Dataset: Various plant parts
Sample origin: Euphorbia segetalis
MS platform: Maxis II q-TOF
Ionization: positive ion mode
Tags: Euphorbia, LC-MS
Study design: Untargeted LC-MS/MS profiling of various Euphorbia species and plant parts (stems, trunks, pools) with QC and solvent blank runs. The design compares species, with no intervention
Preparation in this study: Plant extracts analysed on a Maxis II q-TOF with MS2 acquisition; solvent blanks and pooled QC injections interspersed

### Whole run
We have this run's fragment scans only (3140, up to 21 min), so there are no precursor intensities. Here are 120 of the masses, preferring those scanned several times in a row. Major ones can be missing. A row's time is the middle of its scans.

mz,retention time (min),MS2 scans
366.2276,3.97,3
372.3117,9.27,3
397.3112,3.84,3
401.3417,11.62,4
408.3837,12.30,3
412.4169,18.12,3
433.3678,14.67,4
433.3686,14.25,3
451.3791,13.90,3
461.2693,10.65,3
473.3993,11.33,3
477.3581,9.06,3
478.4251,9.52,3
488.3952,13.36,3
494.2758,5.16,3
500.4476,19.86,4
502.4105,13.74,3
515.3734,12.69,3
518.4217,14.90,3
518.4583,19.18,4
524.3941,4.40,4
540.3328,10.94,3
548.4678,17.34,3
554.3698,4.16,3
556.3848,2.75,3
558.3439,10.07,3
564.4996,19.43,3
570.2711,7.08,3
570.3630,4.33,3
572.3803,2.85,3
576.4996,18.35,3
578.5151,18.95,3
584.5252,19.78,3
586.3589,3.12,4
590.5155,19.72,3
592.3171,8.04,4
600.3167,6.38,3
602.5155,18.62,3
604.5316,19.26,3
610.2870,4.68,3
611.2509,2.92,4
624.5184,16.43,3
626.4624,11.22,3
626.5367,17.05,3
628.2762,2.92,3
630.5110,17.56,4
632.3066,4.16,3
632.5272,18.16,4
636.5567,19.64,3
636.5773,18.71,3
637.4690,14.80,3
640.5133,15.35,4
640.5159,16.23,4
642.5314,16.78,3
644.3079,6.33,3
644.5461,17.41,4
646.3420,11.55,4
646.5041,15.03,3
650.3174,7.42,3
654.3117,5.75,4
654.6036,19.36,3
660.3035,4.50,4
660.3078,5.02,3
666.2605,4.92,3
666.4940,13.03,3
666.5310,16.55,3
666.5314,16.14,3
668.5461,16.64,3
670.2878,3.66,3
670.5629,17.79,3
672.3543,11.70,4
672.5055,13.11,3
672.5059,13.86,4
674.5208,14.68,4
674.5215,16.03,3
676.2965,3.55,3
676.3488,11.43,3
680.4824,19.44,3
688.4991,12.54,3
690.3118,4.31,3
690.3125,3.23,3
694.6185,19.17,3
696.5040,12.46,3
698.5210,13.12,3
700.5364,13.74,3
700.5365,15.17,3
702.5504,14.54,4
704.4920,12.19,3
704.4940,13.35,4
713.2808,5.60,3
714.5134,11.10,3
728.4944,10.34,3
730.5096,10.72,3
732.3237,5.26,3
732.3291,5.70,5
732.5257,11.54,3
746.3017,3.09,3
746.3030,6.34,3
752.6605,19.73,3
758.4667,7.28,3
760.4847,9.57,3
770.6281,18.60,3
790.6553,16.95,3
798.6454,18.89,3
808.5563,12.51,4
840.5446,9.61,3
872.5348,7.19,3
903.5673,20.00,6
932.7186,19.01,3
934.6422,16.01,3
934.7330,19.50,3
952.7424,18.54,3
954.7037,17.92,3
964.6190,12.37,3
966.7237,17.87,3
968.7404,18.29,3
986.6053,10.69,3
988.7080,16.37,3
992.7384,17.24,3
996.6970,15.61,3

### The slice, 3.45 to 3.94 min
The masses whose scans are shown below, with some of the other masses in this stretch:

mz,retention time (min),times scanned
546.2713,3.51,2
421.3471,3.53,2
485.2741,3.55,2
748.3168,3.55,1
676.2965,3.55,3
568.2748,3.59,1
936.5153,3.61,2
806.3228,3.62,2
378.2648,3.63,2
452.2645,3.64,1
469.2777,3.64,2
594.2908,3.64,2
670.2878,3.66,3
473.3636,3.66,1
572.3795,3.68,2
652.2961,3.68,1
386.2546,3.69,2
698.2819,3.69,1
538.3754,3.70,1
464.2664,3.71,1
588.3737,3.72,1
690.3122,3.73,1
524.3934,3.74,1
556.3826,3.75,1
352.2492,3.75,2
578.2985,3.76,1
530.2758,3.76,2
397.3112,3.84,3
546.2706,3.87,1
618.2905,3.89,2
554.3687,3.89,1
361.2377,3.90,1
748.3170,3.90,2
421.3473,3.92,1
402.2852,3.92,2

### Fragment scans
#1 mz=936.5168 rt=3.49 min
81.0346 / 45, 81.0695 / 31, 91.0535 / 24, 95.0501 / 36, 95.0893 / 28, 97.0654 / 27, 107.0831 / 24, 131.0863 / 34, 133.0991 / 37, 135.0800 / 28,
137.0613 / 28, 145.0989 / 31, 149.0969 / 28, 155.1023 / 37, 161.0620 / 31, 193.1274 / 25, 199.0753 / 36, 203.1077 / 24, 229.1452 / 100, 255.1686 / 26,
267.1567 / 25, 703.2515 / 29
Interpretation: Fragments with one fitting formula: 135.0800 C9H11O+, 91.0535 C7H7+, 81.0695 C6H9+. Possible markers: 91.0535 (benzyl or tropylium).

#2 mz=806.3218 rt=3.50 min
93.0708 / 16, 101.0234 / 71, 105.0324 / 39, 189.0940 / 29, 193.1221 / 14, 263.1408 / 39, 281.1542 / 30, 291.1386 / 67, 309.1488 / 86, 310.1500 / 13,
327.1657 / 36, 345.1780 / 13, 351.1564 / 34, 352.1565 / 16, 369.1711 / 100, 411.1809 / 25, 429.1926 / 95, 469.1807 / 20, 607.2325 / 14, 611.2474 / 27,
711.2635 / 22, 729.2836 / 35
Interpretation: Assigned product ions: 309.1488 C20H21O3+, 291.1386 C20H19O2+, 105.0324 C7H5O+, 101.0234 C4H5O3+. Ion formula C39H52NO17+; adduct and structure open.

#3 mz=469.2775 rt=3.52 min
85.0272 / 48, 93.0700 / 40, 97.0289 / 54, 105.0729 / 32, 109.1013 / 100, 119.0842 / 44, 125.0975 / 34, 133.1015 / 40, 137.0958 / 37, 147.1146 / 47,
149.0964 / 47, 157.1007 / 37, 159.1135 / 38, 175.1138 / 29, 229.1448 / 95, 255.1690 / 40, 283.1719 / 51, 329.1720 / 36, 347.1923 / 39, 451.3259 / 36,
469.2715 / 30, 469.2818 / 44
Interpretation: Best ion formula, uncertain: C25H41O8+. A better scan would help confirm this.

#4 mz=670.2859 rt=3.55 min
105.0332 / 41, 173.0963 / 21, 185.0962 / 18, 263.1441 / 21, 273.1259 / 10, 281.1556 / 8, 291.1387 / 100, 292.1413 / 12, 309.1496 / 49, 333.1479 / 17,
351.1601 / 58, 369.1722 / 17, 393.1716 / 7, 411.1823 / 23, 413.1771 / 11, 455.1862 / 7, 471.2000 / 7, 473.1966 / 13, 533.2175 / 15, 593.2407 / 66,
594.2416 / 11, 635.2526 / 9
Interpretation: Assigned product ions: 185.0962 C13H13O+, 173.0963 C12H13O+, 105.0332 C7H5O+. Ion formula C35H44NO12+; adduct and structure open.

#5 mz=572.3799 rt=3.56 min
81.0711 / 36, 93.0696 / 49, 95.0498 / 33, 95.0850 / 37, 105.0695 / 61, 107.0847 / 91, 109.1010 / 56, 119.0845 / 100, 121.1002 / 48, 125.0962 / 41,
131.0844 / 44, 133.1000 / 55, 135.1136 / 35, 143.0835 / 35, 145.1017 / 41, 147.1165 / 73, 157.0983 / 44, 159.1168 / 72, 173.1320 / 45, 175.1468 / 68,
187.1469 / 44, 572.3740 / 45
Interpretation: Assigned product ions: 159.1168 C12H15+, 147.1165 C11H15+, 119.0845 C9H11+, 107.0847 C8H11+. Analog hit: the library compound | C=C1C(OC2OC(CO)C(O)C(O)C2O)CC2C(C)(C)C(O)CCC2(C)C1CCC(C)=CCO | [M+NH4]+ | delta +70.0419 | +C4H6O. (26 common, 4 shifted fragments) Ion C30H54NO9+, neutral C30H50O9. The link is tentative.

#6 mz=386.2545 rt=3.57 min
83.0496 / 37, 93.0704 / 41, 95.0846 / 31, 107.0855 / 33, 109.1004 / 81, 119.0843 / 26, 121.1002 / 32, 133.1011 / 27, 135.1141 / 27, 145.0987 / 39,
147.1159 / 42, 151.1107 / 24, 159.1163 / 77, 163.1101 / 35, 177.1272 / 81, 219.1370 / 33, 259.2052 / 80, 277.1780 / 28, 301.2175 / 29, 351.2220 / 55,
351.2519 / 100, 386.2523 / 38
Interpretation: Ion formula C20H36NO6+; adduct and structure open. A better scan would help confirm this.

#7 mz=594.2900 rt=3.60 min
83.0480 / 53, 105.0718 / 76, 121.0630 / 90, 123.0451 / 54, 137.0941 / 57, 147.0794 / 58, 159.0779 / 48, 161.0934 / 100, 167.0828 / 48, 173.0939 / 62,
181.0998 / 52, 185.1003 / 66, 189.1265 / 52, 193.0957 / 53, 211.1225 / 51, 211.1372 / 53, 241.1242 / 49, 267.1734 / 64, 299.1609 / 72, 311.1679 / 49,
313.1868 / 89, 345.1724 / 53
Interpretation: Best ion formula, uncertain: C30H44NO11+. A better scan would help confirm this.

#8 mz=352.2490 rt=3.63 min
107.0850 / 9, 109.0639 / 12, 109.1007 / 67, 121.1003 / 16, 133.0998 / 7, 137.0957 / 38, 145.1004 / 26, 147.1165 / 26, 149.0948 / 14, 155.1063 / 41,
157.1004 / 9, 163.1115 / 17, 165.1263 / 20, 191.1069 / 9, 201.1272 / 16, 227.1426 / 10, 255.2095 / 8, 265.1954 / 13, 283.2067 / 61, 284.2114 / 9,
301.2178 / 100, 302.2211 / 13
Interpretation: Assigned ions: 155.1063 C9H15O2+, 137.0957 C9H13O+, 109.1007 C8H13+. Likely formula C20H30O4 ([M+NH4]+, ion C20H34NO4+).

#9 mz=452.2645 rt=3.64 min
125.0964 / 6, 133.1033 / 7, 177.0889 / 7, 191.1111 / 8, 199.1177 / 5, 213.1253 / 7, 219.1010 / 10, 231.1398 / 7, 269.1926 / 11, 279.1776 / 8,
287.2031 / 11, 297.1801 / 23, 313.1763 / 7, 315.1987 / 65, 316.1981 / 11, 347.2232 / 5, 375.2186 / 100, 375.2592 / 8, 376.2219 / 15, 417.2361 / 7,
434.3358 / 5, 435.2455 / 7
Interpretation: Assigned ions: 219.1010 C13H15O3+, 125.0964 C8H13O+. Ion formula C24H38NO7+; adduct and structure open.

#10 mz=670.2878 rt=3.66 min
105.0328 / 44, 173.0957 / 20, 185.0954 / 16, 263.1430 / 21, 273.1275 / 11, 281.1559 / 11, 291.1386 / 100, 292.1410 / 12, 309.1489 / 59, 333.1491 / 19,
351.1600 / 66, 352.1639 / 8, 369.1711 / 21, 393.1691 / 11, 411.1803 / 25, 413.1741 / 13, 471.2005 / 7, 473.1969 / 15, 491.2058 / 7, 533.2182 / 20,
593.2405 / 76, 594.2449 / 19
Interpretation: Peaks explained: 309.1489 C20H21O3+, 291.1386 C20H19O2+, 105.0328 C7H5O+. Ion formula C35H44NO12+; adduct and structure open.

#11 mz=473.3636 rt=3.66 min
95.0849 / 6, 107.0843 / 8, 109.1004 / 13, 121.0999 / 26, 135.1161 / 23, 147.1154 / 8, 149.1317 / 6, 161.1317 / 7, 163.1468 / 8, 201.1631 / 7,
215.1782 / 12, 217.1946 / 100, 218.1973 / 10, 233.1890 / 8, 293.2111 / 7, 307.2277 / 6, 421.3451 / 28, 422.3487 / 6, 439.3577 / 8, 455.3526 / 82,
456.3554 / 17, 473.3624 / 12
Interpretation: Assigned product ions: 455.3526 C30H47O3+, 217.1946 C16H25+, 215.1782 C16H23+, 163.1468 C12H19+, 135.1161 C10H15+, 109.1004 C8H13+. Ion formula C30H49O4+; adduct and structure open.

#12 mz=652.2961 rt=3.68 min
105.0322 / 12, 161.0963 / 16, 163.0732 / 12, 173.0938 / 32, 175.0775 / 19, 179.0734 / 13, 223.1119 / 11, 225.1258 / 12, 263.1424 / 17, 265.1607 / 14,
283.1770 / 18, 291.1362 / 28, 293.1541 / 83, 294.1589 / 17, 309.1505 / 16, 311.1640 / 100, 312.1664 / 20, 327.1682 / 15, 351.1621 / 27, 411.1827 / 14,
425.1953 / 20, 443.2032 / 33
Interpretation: Peaks explained: 443.2032 C25H31O7+, 425.1953 C25H29O6+, 311.1640 C20H23O3+, 293.1541 C20H21O2+, 291.1362 C20H19O2+, 263.1424 C19H19O+. Best ion formula, uncertain: C32H46NO13+.

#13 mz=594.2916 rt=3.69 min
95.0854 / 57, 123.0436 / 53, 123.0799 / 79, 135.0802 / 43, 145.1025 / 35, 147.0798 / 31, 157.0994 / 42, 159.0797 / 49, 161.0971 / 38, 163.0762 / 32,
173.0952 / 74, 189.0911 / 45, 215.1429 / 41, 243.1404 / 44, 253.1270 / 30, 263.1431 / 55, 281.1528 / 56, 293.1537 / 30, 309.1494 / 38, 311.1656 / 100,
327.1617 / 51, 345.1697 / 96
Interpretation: Fragment formulas: 345.1697 C20H25O5+, 123.0799 C8H11O+. Ion formula C30H44NO11+; adduct and structure open.

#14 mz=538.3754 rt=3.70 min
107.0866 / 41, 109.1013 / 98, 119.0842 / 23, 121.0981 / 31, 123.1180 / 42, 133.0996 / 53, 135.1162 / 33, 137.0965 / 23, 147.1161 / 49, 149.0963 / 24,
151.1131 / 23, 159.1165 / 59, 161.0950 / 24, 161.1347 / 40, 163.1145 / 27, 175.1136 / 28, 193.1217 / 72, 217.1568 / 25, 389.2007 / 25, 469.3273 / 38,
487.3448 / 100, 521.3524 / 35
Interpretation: Best ion formula, uncertain: C30H52NO7+. A better scan would help confirm this.

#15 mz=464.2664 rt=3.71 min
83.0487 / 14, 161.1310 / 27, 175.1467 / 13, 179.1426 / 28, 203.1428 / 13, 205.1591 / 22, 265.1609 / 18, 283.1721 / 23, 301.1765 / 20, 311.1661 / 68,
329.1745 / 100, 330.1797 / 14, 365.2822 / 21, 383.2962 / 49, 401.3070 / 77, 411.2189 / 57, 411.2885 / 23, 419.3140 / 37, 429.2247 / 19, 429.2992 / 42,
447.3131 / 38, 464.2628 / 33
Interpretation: No annotation.

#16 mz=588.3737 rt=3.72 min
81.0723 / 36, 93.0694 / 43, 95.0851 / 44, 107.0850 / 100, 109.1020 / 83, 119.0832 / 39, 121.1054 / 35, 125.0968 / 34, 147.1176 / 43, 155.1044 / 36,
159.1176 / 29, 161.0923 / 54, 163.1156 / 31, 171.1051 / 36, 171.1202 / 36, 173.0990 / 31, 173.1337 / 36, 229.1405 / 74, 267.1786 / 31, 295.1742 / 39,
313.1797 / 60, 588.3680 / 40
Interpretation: Best ion formula, uncertain: C30H54NO10+. A better scan would help confirm this.

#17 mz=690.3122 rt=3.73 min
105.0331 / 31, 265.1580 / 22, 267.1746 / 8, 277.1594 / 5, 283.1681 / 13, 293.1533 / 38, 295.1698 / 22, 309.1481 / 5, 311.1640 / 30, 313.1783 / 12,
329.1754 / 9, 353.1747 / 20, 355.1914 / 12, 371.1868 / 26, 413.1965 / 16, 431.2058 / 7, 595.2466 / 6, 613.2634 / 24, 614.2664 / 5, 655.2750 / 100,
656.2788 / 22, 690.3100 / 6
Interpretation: Ion formula C35H48NO13+; adduct and structure open.

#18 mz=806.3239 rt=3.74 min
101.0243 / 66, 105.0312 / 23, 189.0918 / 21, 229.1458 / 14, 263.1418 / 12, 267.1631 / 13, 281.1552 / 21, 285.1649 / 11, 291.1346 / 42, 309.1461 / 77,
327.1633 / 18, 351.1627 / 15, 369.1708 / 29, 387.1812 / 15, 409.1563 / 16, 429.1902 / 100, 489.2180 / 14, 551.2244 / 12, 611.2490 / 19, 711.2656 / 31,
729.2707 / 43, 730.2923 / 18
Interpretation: Assigned ions: 730.2923 C33H48NO17+, 729.2707 C37H45O15+, 711.2656 C37H43O14+, 611.2490 C33H39O11+, 429.1902 C24H29O7+, 327.1633 C13H27O9+. Ion formula C39H52NO17+; adduct and structure open.

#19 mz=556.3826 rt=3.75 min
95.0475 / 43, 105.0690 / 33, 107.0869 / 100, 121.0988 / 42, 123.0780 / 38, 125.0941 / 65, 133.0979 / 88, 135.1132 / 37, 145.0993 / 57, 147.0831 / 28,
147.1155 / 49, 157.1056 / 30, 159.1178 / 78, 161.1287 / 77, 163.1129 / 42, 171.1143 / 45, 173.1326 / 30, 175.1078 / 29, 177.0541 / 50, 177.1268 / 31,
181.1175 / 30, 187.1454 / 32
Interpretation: Ion formula C30H54NO8+; adduct and structure open. A better scan would help confirm this. Some main peaks are unassigned, so the spectrum may be mixed.

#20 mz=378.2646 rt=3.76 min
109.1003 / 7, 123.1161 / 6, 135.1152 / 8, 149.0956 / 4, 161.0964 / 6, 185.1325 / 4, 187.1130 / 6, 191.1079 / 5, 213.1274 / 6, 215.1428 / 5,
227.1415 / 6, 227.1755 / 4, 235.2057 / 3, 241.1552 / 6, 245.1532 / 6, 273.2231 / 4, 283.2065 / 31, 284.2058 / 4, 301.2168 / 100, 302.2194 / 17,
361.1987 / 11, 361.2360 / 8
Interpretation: Peaks explained: 361.2360 C22H33O4+, 301.2168 C20H29O2+. Likely formula C22H32O4 ([M+NH4]+, ion C22H36NO4+).

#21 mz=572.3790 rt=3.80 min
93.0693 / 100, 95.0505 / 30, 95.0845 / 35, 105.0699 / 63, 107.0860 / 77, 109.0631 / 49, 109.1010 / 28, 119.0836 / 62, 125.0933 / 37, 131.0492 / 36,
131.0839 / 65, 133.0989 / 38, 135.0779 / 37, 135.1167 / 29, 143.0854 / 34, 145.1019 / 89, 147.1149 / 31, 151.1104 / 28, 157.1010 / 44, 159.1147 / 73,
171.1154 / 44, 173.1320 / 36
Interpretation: Best ion formula, uncertain: C30H54NO9+. A better scan would help confirm this.

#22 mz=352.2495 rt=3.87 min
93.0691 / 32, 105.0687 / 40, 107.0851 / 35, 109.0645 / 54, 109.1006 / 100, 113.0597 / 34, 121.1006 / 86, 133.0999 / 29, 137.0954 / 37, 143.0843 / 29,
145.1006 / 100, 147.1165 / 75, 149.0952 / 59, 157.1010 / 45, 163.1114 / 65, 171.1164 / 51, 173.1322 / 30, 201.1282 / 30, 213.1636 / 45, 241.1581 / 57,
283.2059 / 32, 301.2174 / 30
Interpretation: Peaks explained: 147.1165 C11H15+, 145.1006 C11H13+, 109.1006 C8H13+. Likely formula C20H30O4 ([M+NH4]+, ion C20H34NO4+).

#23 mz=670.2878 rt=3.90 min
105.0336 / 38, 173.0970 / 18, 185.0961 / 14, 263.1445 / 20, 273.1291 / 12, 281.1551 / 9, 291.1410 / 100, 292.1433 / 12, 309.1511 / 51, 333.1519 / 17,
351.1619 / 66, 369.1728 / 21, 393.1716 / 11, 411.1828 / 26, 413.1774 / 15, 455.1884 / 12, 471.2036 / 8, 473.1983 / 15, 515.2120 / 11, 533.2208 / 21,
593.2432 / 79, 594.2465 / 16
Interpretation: Peaks explained: 455.1884 C22H31O10+, 185.0961 C13H13O+, 105.0336 C7H5O+. Ion formula C35H44NO12+; adduct and structure open.

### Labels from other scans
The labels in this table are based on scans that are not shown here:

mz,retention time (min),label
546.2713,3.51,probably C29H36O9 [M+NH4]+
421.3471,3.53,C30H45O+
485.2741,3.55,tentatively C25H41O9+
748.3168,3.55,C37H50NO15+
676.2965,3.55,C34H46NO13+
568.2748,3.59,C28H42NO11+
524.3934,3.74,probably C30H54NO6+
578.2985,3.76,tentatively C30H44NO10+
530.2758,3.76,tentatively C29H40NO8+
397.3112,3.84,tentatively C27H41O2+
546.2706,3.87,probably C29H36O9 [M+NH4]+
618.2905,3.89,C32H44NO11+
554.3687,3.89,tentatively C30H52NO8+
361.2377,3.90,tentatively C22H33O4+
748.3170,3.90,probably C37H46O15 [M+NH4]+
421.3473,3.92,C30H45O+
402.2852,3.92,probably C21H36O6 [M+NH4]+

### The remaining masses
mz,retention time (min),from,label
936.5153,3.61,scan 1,no label
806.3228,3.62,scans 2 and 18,C39H52NO17+
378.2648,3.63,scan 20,probably C22H32O4 [M+NH4]+
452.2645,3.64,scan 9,probably C24H38NO7+
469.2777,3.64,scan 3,tentatively C25H41O8+
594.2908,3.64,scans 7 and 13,tentatively C30H44NO11+
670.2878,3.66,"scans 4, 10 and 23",C35H44NO12+
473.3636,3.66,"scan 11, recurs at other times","C30H49O4+ (perhaps background, or a peak's tail)"
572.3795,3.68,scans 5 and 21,probably C30H50O9 [M+NH4]+
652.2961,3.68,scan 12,tentatively C32H46NO13+
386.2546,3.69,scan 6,probably C20H36NO6+
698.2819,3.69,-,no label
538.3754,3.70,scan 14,tentatively C30H52NO7+
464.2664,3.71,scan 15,no label
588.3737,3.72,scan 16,tentatively C30H54NO10+
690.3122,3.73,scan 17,C35H48NO13+
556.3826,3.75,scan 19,probably C30H54NO8+ (the spectrum may be mixed)
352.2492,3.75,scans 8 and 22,probably C20H30O4 [M+NH4]+